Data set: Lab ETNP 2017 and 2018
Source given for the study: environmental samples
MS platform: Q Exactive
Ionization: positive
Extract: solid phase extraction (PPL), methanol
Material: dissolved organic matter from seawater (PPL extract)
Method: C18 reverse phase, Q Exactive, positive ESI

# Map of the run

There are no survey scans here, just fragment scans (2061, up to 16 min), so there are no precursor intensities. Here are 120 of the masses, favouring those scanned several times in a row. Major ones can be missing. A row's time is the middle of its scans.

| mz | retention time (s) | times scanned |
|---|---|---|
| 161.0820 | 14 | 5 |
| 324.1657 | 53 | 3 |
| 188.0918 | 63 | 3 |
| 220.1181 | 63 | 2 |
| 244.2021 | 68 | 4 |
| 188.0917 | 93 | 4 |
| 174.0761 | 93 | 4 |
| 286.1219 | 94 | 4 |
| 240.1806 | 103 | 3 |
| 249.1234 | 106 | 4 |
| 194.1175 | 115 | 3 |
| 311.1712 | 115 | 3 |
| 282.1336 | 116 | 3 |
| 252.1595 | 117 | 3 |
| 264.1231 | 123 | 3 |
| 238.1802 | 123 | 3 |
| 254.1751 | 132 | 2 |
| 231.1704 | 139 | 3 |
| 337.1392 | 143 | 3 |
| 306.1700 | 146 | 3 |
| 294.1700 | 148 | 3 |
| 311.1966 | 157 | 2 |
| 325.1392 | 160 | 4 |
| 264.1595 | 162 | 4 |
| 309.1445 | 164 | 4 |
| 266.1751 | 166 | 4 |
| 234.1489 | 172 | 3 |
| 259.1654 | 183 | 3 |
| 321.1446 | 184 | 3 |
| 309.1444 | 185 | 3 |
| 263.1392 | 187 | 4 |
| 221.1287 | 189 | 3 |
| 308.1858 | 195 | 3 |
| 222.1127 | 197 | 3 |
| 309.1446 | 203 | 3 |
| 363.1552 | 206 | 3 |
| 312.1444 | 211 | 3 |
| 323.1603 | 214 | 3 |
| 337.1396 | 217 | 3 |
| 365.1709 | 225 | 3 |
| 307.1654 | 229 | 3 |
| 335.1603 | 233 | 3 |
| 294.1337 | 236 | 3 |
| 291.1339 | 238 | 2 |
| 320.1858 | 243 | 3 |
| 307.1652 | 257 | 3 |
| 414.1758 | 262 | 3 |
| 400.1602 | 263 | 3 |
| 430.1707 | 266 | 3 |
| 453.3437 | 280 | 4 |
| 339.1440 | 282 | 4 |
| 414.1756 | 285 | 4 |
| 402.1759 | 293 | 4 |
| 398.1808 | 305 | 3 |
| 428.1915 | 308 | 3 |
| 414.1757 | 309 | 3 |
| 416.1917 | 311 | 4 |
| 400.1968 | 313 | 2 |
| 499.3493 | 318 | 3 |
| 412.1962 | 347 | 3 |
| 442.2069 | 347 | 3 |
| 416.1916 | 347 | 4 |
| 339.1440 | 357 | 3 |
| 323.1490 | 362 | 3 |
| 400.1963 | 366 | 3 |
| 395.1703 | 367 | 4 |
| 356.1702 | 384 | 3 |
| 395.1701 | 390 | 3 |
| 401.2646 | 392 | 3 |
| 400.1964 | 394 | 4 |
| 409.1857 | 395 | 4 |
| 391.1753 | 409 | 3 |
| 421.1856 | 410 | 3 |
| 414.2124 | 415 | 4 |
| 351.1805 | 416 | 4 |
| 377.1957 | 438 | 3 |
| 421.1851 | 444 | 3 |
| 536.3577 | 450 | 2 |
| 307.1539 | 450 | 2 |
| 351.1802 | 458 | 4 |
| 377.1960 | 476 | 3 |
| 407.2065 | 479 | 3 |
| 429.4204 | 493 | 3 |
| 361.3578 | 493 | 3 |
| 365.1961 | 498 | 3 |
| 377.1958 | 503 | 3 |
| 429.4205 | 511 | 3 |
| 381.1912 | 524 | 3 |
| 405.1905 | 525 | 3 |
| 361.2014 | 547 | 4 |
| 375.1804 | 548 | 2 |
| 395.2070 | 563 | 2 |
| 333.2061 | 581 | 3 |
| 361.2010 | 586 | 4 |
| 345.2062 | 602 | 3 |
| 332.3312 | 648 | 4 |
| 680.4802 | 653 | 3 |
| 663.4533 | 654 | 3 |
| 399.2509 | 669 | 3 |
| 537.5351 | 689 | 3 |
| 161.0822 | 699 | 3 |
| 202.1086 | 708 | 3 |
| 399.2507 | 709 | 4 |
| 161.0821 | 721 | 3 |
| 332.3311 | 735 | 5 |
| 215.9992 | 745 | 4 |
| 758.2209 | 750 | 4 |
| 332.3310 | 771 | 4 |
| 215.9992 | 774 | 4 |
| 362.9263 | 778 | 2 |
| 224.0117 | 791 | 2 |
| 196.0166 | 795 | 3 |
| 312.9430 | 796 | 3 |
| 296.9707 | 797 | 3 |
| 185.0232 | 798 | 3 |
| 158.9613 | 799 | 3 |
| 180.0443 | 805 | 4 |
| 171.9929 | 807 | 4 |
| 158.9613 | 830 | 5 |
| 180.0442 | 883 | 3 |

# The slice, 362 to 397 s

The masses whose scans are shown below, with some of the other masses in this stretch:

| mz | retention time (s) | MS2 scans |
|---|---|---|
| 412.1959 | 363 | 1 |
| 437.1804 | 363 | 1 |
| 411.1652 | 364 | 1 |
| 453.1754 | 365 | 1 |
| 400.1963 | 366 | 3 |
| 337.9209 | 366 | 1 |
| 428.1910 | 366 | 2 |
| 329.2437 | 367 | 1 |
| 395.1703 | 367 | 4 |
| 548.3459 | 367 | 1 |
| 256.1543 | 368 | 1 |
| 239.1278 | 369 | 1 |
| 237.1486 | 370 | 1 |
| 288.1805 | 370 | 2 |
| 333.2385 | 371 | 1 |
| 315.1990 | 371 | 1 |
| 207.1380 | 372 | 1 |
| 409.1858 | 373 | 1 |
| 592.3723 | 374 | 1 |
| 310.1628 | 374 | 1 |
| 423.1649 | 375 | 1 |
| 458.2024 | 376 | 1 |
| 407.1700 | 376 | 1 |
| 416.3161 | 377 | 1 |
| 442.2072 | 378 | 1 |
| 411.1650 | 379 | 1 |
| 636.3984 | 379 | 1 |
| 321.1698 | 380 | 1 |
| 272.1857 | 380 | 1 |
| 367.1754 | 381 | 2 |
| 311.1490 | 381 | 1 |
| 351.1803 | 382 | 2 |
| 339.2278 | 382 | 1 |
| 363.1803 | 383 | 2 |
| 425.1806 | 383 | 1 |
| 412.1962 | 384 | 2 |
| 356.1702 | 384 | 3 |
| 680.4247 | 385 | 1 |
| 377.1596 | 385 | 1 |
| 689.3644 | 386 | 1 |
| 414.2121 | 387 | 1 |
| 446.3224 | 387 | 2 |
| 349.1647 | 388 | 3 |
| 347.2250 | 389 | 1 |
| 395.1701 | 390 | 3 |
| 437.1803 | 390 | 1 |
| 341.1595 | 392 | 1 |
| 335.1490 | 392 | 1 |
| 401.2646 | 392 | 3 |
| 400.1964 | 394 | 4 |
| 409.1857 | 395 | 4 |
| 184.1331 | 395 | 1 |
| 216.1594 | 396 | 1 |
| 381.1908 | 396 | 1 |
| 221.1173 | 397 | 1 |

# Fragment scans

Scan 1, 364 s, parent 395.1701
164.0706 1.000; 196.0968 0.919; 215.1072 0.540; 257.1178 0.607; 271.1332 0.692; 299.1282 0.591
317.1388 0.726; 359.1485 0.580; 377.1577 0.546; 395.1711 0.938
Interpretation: C20H27O8+; most likely C20H26O8 as [M+H]+. No structure assigned.
Fragment ions:
  215.1072 = C14H15O2+
  257.1178 = C16H17O3+
  271.1332 = C17H19O3+
  299.1282 = C18H19O4+
  317.1388 = C18H21O5+ loss of C2H6O3
  359.1485 = C20H23O6+ loss of 2 H2O
  395.1711 = C20H27O8+ precursor

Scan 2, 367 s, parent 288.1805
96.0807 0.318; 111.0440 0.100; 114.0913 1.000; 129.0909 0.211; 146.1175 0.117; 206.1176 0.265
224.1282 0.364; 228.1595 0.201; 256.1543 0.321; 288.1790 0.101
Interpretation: Ion formula C14H26NO5+; adduct and structure open. Class: Fatty Acyls.
Fragment ions:
  96.0807 = C6H10N+
  111.0440 = C6H7O2+
  114.0913 = C6H12NO+
  129.0909 = C7H13O2+
  146.1175 = C7H16NO2+
  206.1176 = C12H16NO2+
  224.1282 = C12H18NO3+
  228.1595 = C12H22NO3+ loss of C2H4O2
  256.1543 = C13H22NO4+ loss of CH4O
  288.1790 = C14H26NO5+ precursor

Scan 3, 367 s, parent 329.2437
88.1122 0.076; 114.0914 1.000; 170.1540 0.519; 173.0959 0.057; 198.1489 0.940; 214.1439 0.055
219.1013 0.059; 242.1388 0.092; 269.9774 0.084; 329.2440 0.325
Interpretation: C17H33N2O4+; most likely C17H32N2O4 as [M+H]+. No structure assigned. Class: Fatty Acyls.
Possible structures for C17H32N2O4 [M+H]+ (probability):
  CCCCCNC(=O)CCCCC(=O)NCCCCCC(=O)O (in silico): 0.21
  none of these: 0.79
Fragment ions:
  88.1122 = C5H14N+
  114.0914 = C6H12NO+
  170.1540 = C10H20NO+
  173.0959 = C12H13O+
  198.1489 = C11H20NO2+
  214.1439 = C11H20NO3+
  242.1388 = C12H20NO4+ loss of C5H13N
  329.2440 = C17H33N2O4+ precursor

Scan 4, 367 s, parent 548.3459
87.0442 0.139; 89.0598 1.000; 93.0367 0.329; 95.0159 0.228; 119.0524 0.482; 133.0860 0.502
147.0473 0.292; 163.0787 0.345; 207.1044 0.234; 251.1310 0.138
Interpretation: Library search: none. No confident formula. Fragments with one fitting formula: 133.0860 C6H13O3+, 89.0598 C4H9O2+, 87.0442 C4H7O2+. Often a marker: 133.0860 (polyethylene glycol unit), 89.0598 (polyethylene glycol unit); isomers are possible.

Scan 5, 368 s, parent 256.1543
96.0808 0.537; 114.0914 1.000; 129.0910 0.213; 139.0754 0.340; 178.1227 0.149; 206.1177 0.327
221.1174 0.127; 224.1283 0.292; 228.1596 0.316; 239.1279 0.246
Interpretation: Ion formula C13H22NO4+; adduct and structure open.
Fragment ions:
  96.0808 = C6H10N+
  114.0914 = C6H12NO+
  129.0910 = C7H13O2+
  139.0754 = C8H11O2+
  178.1227 = C11H16NO+ loss of C2H6O3
  206.1177 = C12H16NO2+
  221.1174 = C13H17O3+ loss of H2O + NH3
  224.1283 = C12H18NO3+ loss of CH4O
  228.1596 = C12H22NO3+ loss of CO
  239.1279 = C13H19O4+ loss of NH3

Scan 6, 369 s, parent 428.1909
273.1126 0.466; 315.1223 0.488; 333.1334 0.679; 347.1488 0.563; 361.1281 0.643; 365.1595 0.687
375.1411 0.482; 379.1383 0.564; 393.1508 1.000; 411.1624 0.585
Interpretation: C20H30NO9+; most likely C20H26O9 as [M+NH4]+. No structure assigned.
Fragment ions:
  315.1223 = C18H19O5+
  333.1334 = C18H21O6+
  347.1488 = C19H23O6+
  361.1281 = C19H21O7+
  365.1595 = C19H25O7+ loss of CH5NO2
  379.1383 = C19H23O8+

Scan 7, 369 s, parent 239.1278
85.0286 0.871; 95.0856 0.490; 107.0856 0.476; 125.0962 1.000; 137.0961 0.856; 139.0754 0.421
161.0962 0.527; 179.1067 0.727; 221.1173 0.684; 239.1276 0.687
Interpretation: Ion formula C13H19O4+; adduct and structure open.
Fragment ions:
  85.0286 = C4H5O2+
  95.0856 = C7H11+
  107.0856 = C8H11+
  125.0962 = C8H13O+
  137.0961 = C9H13O+
  139.0754 = C8H11O2+
  161.0962 = C11H13O+ loss of C2H6O3
  179.1067 = C11H15O2+ loss of C2H4O2
  221.1173 = C13H17O3+ loss of H2O
  239.1276 = C13H19O4+ precursor

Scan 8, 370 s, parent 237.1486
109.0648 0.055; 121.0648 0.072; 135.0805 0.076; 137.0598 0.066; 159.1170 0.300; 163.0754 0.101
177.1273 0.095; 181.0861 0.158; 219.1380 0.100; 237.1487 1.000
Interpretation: C14H21O3+; most likely C14H20O3 as [M+H]+. No structure assigned.
Fragment ions:
  109.0648 = C7H9O+
  121.0648 = C8H9O+
  135.0805 = C9H11O+
  137.0598 = C8H9O2+
  159.1170 = C12H15+ loss of C2H6O3
  163.0754 = C10H11O2+ loss of C4H10O
  177.1273 = C12H17O+ loss of C2H4O2
  181.0861 = C10H13O3+ loss of C4H8
  219.1380 = C14H19O2+ loss of H2O
  237.1487 = C14H21O3+ precursor

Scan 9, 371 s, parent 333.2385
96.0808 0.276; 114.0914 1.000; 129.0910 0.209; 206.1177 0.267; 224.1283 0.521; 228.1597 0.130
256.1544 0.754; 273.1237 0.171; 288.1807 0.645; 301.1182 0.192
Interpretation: C16H33N2O5+; most likely C16H29NO5 as [M+NH4]+. No structure assigned.
Fragment ions:
  96.0808 = C6H10N+
  114.0914 = C6H12NO+
  129.0910 = C7H13O2+
  228.1597 = C12H22NO3+
  256.1544 = C13H22NO4+
  288.1807 = C14H26NO5+ loss of C2H7N

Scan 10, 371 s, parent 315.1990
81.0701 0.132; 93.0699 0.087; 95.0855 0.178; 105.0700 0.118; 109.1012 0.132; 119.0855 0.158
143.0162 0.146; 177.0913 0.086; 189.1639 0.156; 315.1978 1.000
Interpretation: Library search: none. Ranked ion formulas (unconfirmed): C17H31O3S+, score 0.33. Fragments with one fitting formula: 109.1012 C8H13+, 105.0700 C8H9+, 95.0855 C7H11+, 93.0699 C7H9+, 81.0701 C6H9+.

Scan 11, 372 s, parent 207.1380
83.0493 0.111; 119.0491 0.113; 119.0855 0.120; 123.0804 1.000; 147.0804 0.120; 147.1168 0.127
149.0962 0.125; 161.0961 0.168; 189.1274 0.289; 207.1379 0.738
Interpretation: Ion formula C13H19O2+; adduct and structure open.
Possible structures for C13H18O2 [M+H]+ (probability):
  4-Oxo-b-ionone, CC(=O)C=CC1=C(C)C(=O)CCC1(C)C: 0.08
  3,5,5-trimethyl-4-[(E)-3-oxobut-1-enyl]cyclohex-2-en-1-one, CC(=O)C=CC1C(C)=CC(=O)CC1(C)C: 0.05
  CC1=CCC2(O1)C(C)=CC(=O)CC2(C)C: 0.05
  none of these: 0.82
Fragment ions:
  83.0493 = C5H7O+
  119.0491 = C8H7O+ loss of C5H12O
  119.0855 = C9H11+ loss of C4H8O2
  123.0804 = C8H11O+ loss of C5H8O
  147.0804 = C10H11O+ loss of C3H8O
  147.1168 = C11H15+ loss of C2H4O2
  149.0962 = C10H13O+ loss of C3H6O
  161.0961 = C11H13O+ loss of C2H6O
  189.1274 = C13H17O+ loss of H2O
  207.1379 = C13H19O2+ precursor

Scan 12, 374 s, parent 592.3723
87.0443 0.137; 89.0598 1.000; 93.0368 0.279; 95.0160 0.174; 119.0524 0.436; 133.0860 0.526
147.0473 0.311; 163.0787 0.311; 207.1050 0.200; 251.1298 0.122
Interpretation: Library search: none. No confident formula. Fragments with one fitting formula: 133.0860 C6H13O3+, 89.0598 C4H9O2+, 87.0443 C4H7O2+. Often a marker: 133.0860 (polyethylene glycol unit), 89.0598 (polyethylene glycol unit); isomers are possible.

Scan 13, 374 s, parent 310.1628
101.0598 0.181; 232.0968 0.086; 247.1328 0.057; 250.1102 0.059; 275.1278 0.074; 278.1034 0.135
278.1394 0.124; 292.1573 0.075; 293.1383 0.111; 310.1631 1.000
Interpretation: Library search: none. No confident formula. Fragments with one fitting formula: 101.0598 C5H9O2+.

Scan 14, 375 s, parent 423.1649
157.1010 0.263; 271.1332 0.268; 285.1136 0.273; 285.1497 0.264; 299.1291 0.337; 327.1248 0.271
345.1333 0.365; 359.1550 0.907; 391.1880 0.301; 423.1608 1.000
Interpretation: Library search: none. No confident formula. Fragments with one fitting formula: 157.1010 C12H13+.

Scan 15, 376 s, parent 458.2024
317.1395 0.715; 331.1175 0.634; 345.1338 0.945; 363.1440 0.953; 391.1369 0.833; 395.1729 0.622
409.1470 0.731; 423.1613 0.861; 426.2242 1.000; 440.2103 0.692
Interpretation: Best ion formula, uncertain: C21H32NO10+. Another ion of the same compound would help confirm this.
Fragment ions:
  317.1395 = C18H21O5+
  331.1175 = C18H19O6+
  345.1338 = C19H21O6+
  363.1440 = C19H23O7+

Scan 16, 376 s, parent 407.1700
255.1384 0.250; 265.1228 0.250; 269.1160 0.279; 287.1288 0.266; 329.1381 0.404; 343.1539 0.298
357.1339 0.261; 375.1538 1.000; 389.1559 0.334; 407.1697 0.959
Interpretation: C21H27O8+; most likely C21H26O8 as [M+H]+. No structure assigned.
Fragment ions:
  255.1384 = C17H19O2+
  265.1228 = C18H17O2+
  287.1288 = C17H19O4+
  329.1381 = C19H21O5+ loss of C2H6O3
  343.1539 = C20H23O5+ loss of CH2O2 + H2O
  357.1339 = C20H21O6+
  407.1697 = C21H27O8+ precursor

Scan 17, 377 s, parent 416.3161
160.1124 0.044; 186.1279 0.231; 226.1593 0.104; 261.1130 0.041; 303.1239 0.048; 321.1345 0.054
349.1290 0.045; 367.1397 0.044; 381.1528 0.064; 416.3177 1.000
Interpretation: Best ion formula, uncertain: C26H42NO3+.

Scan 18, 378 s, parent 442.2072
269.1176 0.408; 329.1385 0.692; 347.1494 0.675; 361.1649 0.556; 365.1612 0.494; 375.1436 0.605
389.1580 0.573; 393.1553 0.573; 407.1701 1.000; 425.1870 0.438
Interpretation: C21H32NO9+; most likely C21H28O9 as [M+NH4]+. No structure assigned.
Fragment ions:
  329.1385 = C19H21O5+
  347.1494 = C19H23O6+
  361.1649 = C20H25O6+
  375.1436 = C20H23O7+
  393.1553 = C20H25O8+
  407.1701 = C21H27O8+ loss of H2O + NH3

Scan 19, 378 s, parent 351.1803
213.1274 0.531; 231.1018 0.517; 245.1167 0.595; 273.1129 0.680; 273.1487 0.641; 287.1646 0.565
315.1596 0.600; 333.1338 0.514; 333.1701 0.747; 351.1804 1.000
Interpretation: C19H27O6+; most likely C19H26O6 as [M+H]+. No structure assigned.
Fragment ions:
  213.1274 = C15H17O+
  231.1018 = C14H15O3+
  245.1167 = C15H17O3+
  273.1129 = C16H17O4+
  273.1487 = C17H21O3+ loss of C2H6O3
  287.1646 = C18H23O3+ loss of CH2O2 + H2O
  315.1596 = C19H23O4+ loss of 2 H2O
  333.1701 = C19H25O5+ loss of H2O
  351.1804 = C19H27O6+ precursor

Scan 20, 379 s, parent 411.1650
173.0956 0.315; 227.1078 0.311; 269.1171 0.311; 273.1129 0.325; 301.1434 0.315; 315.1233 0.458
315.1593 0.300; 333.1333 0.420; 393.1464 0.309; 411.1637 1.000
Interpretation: C20H27O9+; most likely C20H26O9 as [M+H]+. No structure assigned.
Possible structures for C20H26O9 [M+H]+ (probability):
  COC(=O)C(C)C1OC(=O)C=C2C1C(O)C1OC(=O)C3(C)CC(O)C(O)C2(C)C13 (in silico): 0.11
  CC1C(O)OC2CC34C5CC(C(C)(C)C)C36C(OC(=O)C6O)OC4(C(=O)O5)C21O: 0.06
  CC1COC2CC34C5OC(=O)C3(OC3OC(=O)C(O)C34C(C(C)(C)C)C5O)C12O: 0.04
  COC(=O)C(C)C1OC(=O)CC2C1C(O)C1OC(=O)C3(C)C(O)C4OC4C2(C)C13 (in silico): 0.04
  COC1C2OC(=O)C(C3(O)C4OC4C4(CC(C(C)O)C(=O)O4)C13C)C21OC1(C)C: 0.04
  none of these: 0.71
Fragment ions:
  173.0956 = C12H13O+
  269.1171 = C17H17O3+
  273.1129 = C16H17O4+
  301.1434 = C18H21O4+
  315.1233 = C18H19O5+
  315.1593 = C19H23O4+ loss of CH4O5
  333.1333 = C18H21O6+ loss of C2H6O3
  411.1637 = C20H27O9+ precursor

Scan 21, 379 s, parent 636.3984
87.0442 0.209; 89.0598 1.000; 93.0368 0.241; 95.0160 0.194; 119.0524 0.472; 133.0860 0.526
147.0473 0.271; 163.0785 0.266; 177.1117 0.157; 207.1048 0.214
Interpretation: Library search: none. No confident formula. Fragments with one fitting formula: 133.0860 C6H13O3+, 89.0598 C4H9O2+, 87.0442 C4H7O2+. Often a marker: 133.0860 (polyethylene glycol unit), 89.0598 (polyethylene glycol unit); isomers are possible.

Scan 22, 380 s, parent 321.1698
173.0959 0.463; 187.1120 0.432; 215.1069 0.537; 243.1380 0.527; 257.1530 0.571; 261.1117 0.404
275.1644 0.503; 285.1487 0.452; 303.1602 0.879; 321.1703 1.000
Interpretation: Ion formula C18H25O5+; adduct and structure open.
Fragment ions:
  173.0959 = C12H13O+
  187.1120 = C13H15O+
  215.1069 = C14H15O2+
  243.1380 = C16H19O2+ loss of C2H6O3
  257.1530 = C17H21O2+ loss of CH2O2 + H2O
  261.1117 = C15H17O4+ loss of C3H8O
  275.1644 = C17H23O3+ loss of CH2O2
  285.1487 = C18H21O3+ loss of 2 H2O
  303.1602 = C18H23O4+ loss of H2O
  321.1703 = C18H25O5+ precursor

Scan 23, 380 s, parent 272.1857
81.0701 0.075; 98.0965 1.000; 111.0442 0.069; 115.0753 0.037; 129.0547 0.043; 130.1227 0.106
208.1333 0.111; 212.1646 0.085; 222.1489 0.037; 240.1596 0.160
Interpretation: C14H26NO4+; most likely C14H25NO4 as [M+H]+. No structure assigned. Class: Fatty Acyls.
Fragment ions:
  81.0701 = C6H9+
  98.0965 = C6H12N+
  111.0442 = C6H7O2+
  129.0547 = C6H9O3+
  130.1227 = C7H16NO+
  208.1333 = C12H18NO2+
  212.1646 = C12H22NO2+ loss of C2H4O2
  240.1596 = C13H22NO3+ loss of CH4O

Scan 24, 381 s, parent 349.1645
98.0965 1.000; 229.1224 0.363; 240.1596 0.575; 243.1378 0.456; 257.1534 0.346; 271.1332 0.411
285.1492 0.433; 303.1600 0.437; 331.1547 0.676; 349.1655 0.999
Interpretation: Ion formula C19H25O6+; adduct and structure open.
Fragment ions:
  229.1224 = C15H17O2+
  243.1378 = C16H19O2+
  257.1534 = C17H21O2+ loss of C2H4O4
  271.1332 = C17H19O3+ loss of C2H6O3
  285.1492 = C18H21O3+ loss of CH2O2 + H2O
  303.1600 = C18H23O4+ loss of CH2O2
  331.1547 = C19H23O5+ loss of H2O
  349.1655 = C19H25O6+ precursor

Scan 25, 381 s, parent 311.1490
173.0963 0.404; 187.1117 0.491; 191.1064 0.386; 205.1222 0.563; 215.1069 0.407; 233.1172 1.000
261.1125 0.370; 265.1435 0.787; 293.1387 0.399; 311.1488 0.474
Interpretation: C16H23O6+; most likely C16H22O6 as [M+H]+. No structure assigned.
Fragment ions:
  173.0963 = C12H13O+
  187.1117 = C13H15O+
  191.1064 = C12H15O2+
  205.1222 = C13H17O2+
  215.1069 = C14H15O2+
  233.1172 = C14H17O3+ loss of C2H6O3
  261.1125 = C15H17O4+
  265.1435 = C15H21O4+ loss of CH2O2
  293.1387 = C16H21O5+ loss of H2O
  311.1488 = C16H23O6+ precursor

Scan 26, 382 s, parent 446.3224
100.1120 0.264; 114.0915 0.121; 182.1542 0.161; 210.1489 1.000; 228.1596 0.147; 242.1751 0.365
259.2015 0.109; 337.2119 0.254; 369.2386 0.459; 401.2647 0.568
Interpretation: Best ion formula, uncertain: C22H44N3O6+. Another ion of the same compound would help confirm this.
Fragment ions:
  100.1120 = C6H14N+
  114.0915 = C6H12NO+
  182.1542 = C11H20NO+
  210.1489 = C12H20NO2+
  228.1596 = C12H22NO3+
  242.1751 = C13H24NO3+
  259.2015 = C13H27N2O3+
  369.2386 = C19H33N2O5+
  401.2647 = C20H37N2O6+ loss of C2H7N

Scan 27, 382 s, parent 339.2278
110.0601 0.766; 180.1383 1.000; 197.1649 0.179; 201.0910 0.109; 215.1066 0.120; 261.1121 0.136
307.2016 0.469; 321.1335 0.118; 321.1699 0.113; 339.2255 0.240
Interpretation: C18H31N2O4+; most likely C18H30N2O4 as [M+H]+. No structure assigned.
Fragment ions:
  110.0601 = C6H8NO+
  180.1383 = C11H18NO+
  197.1649 = C11H21N2O+
  307.2016 = C17H27N2O3+ loss of CH4O
  339.2255 = C18H31N2O4+ precursor

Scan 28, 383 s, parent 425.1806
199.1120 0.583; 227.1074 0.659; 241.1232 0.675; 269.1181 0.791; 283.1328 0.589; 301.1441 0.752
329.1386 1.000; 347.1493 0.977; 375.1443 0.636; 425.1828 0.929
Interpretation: C21H29O9+; most likely C21H28O9 as [M+H]+. No structure assigned.
Fragment ions:
  199.1120 = C14H15O+
  227.1074 = C15H15O2+
  241.1232 = C16H17O2+
  283.1328 = C18H19O3+
  301.1441 = C18H21O4+
  329.1386 = C19H21O5+
  347.1493 = C19H23O6+ loss of C2H6O3
  375.1443 = C20H23O7+
  425.1828 = C21H29O9+ precursor

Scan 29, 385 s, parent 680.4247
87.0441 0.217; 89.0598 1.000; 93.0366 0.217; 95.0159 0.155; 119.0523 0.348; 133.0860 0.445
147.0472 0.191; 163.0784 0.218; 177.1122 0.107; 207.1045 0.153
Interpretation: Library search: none. No confident formula. Fragments with one fitting formula: 133.0860 C6H13O3+, 89.0598 C4H9O2+, 87.0441 C4H7O2+. Often a marker: 133.0860 (polyethylene glycol unit), 89.0598 (polyethylene glycol unit); isomers are possible.

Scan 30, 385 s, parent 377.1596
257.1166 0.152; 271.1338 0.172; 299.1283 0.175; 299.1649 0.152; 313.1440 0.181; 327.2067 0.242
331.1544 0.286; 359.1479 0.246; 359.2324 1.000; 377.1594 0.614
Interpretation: Ion formula C20H25O7+; adduct and structure open.
Fragment ions:
  257.1166 = C16H17O3+
  271.1338 = C17H19O3+
  299.1283 = C18H19O4+ loss of C2H6O3
  299.1649 = C19H23O3+ loss of CH2O4
  313.1440 = C19H21O4+ loss of CH2O2 + H2O
  331.1544 = C19H23O5+ loss of CH2O2
  359.1479 = C20H23O6+ loss of H2O
  377.1594 = C20H25O7+ precursor

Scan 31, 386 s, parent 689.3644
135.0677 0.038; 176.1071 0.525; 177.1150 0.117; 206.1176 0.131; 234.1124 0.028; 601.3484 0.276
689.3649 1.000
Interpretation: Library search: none. Ranked ion formulas (unconfirmed): C36H53N2O11+, score 0.29.

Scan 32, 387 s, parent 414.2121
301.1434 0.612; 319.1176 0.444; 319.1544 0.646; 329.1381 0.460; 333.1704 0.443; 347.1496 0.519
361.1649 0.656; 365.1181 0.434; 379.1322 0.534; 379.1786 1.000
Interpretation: C20H32NO8+; most likely C20H28O8 as [M+NH4]+. No structure assigned.
Fragment ions:
  301.1434 = C18H21O4+
  319.1176 = C17H19O6+
  319.1544 = C18H23O5+
  329.1381 = C19H21O5+
  333.1704 = C19H25O5+
  347.1496 = C19H23O6+
  361.1649 = C20H25O6+ loss of 2 H2O + NH3

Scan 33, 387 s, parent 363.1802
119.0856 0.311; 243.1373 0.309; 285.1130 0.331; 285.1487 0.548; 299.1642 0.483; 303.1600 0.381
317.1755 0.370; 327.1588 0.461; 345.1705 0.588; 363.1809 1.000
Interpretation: Ion formula C20H27O6+; adduct and structure open.
Fragment ions:
  119.0856 = C9H11+
  243.1373 = C16H19O2+
  285.1130 = C17H17O4+
  285.1487 = C18H21O3+ loss of C2H6O3
  299.1642 = C19H23O3+ loss of CH2O2 + H2O
  303.1600 = C18H23O4+ loss of C2H4O2
  317.1755 = C19H25O4+ loss of CH2O2
  327.1588 = C20H23O4+ loss of 2 H2O
  345.1705 = C20H25O5+ loss of H2O
  363.1809 = C20H27O6+ precursor

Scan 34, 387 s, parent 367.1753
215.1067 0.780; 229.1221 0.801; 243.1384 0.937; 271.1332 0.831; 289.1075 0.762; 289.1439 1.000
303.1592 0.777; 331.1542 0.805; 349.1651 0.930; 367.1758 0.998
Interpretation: Ion formula C19H27O7+; adduct and structure open.
Fragment ions:
  215.1067 = C14H15O2+
  229.1221 = C15H17O2+
  243.1384 = C16H19O2+
  271.1332 = C17H19O3+
  289.1075 = C16H17O5+
  289.1439 = C17H21O4+ loss of C2H6O3
  303.1592 = C18H23O4+ loss of CH2O2 + H2O
  331.1542 = C19H23O5+ loss of 2 H2O
  349.1651 = C19H25O6+ loss of H2O
  367.1758 = C19H27O7+ precursor

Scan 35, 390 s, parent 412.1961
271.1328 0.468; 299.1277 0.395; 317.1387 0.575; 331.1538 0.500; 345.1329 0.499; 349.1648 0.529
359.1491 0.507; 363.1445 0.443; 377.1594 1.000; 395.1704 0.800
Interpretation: C20H30NO8+; most likely C20H26O8 as [M+NH4]+. No structure assigned.
Fragment ions:
  271.1328 = C17H19O3+
  299.1277 = C18H19O4+
  317.1387 = C18H21O5+
  331.1538 = C19H23O5+
  345.1329 = C19H21O6+
  349.1648 = C19H25O6+ loss of CH5NO2
  359.1491 = C20H23O6+ loss of 2 H2O + NH3
  363.1445 = C19H23O7+
  377.1594 = C20H25O7+ loss of H2O + NH3
  395.1704 = C20H27O8+ loss of NH3

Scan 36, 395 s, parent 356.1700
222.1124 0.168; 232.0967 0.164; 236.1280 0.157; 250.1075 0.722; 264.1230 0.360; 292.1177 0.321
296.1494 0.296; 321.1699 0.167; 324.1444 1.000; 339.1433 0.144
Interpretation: Ion formula C17H26NO7+; adduct and structure open.
Fragment ions:
  222.1124 = C12H16NO3+
  236.1280 = C13H18NO3+
  250.1075 = C13H16NO4+
  264.1230 = C14H18NO4+ loss of C3H8O3
  292.1177 = C15H18NO5+
  296.1494 = C15H22NO5+ loss of C2H4O2
  324.1444 = C16H22NO6+ loss of CH4O
  339.1433 = C17H23O7+ loss of NH3

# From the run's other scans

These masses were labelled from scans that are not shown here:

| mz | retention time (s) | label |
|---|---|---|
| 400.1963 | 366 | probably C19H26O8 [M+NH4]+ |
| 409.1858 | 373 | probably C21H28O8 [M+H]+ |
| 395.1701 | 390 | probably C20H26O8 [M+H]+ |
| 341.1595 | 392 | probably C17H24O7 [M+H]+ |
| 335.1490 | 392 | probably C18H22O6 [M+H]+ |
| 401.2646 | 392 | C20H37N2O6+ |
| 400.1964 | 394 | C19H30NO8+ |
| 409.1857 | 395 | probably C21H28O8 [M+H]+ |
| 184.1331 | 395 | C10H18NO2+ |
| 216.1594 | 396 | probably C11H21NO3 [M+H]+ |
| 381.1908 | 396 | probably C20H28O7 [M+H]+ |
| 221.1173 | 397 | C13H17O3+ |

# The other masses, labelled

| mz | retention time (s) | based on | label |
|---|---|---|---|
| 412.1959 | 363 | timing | probably [M+NH4]+ of the molecule that gives 395.1703 (C20H26O8) |
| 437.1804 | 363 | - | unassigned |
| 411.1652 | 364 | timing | probably [M+H]+ of the molecule that gives 428.1910 (C20H26O9) |
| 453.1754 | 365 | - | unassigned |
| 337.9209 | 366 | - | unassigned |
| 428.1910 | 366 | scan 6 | probably C20H26O9 [M+NH4]+ |
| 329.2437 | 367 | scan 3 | probably C17H32N2O4 [M+H]+ |
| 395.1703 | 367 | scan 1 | probably C20H26O8 [M+H]+ |
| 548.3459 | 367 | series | probably an ethoxylated polymer, in a series with steps of C2H4O |
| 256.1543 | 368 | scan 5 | C13H22NO4+ |
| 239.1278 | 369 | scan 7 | C13H19O4+ |
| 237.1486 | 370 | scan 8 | probably C14H20O3 [M+H]+ |
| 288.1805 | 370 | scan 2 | C14H26NO5+ |
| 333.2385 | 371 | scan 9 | probably C16H29NO5 [M+NH4]+ |
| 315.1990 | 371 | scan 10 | unassigned |
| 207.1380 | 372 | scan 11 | C13H19O2+ |
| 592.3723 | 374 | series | probably an ethoxylated polymer, in a series with steps of C2H4O |
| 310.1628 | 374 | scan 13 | unassigned |
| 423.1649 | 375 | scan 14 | unassigned |
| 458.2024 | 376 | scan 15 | tentatively C21H32NO10+ |
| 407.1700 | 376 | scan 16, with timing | probably [M+H-H2O]+ of the molecule that gives 442.2072 (C21H28O9) |
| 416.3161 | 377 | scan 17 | tentatively C26H42NO3+ |
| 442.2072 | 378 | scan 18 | probably C21H28O9 [M+NH4]+ |
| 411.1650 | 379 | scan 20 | probably C20H26O9 [M+H]+ |
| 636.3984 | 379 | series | probably an ethoxylated polymer, in a series with steps of C2H4O |
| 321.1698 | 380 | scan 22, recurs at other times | C18H25O5+ (perhaps background, or a peak's tail) |
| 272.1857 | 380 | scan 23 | probably C14H25NO4 [M+H]+ |
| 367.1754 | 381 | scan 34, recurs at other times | C19H27O7+ (perhaps background, or a peak's tail) |
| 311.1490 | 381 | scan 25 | probably C16H22O6 [M+H]+ |
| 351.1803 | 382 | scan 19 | probably C19H26O6 [M+H]+ |
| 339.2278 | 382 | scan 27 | probably C18H30N2O4 [M+H]+ |
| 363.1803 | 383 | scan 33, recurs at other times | C20H27O6+ (perhaps background, or a peak's tail) |
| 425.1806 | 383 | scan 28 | probably C21H28O9 [M+H]+ |
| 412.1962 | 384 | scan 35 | probably C20H26O8 [M+NH4]+ |
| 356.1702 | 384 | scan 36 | C17H26NO7+ |
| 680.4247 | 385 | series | probably an ethoxylated polymer, in a series with steps of C2H4O |
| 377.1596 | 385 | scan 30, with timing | probably [M+H-H2O]+ of the molecule that gives 412.1962 (C20H26O8) |
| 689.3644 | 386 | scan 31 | unassigned |
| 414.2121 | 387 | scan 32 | probably C20H28O8 [M+NH4]+ |
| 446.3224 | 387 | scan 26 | tentatively C22H44N3O6+ |
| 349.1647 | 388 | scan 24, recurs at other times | C19H25O6+ (perhaps background, or a peak's tail) |
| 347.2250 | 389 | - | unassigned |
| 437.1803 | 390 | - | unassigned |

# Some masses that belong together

- At 366 s, 2 masses probably come from one molecule, C20H26O9: 428.1910 [M+NH4]+ and 411.1652 [M+H]+.
- At 367 s, 2 masses probably come from one molecule, C20H26O8: 395.1703 [M+H]+ and 412.1959 [M+NH4]+.
- At 378 s, 2 masses probably come from one molecule, C21H28O9: 442.2072 [M+NH4]+ and 407.1700 [M+H-H2O]+.
- At 384 s, 2 masses probably come from one molecule, C20H26O8: 412.1962 [M+NH4]+ and 377.1596 [M+H-H2O]+.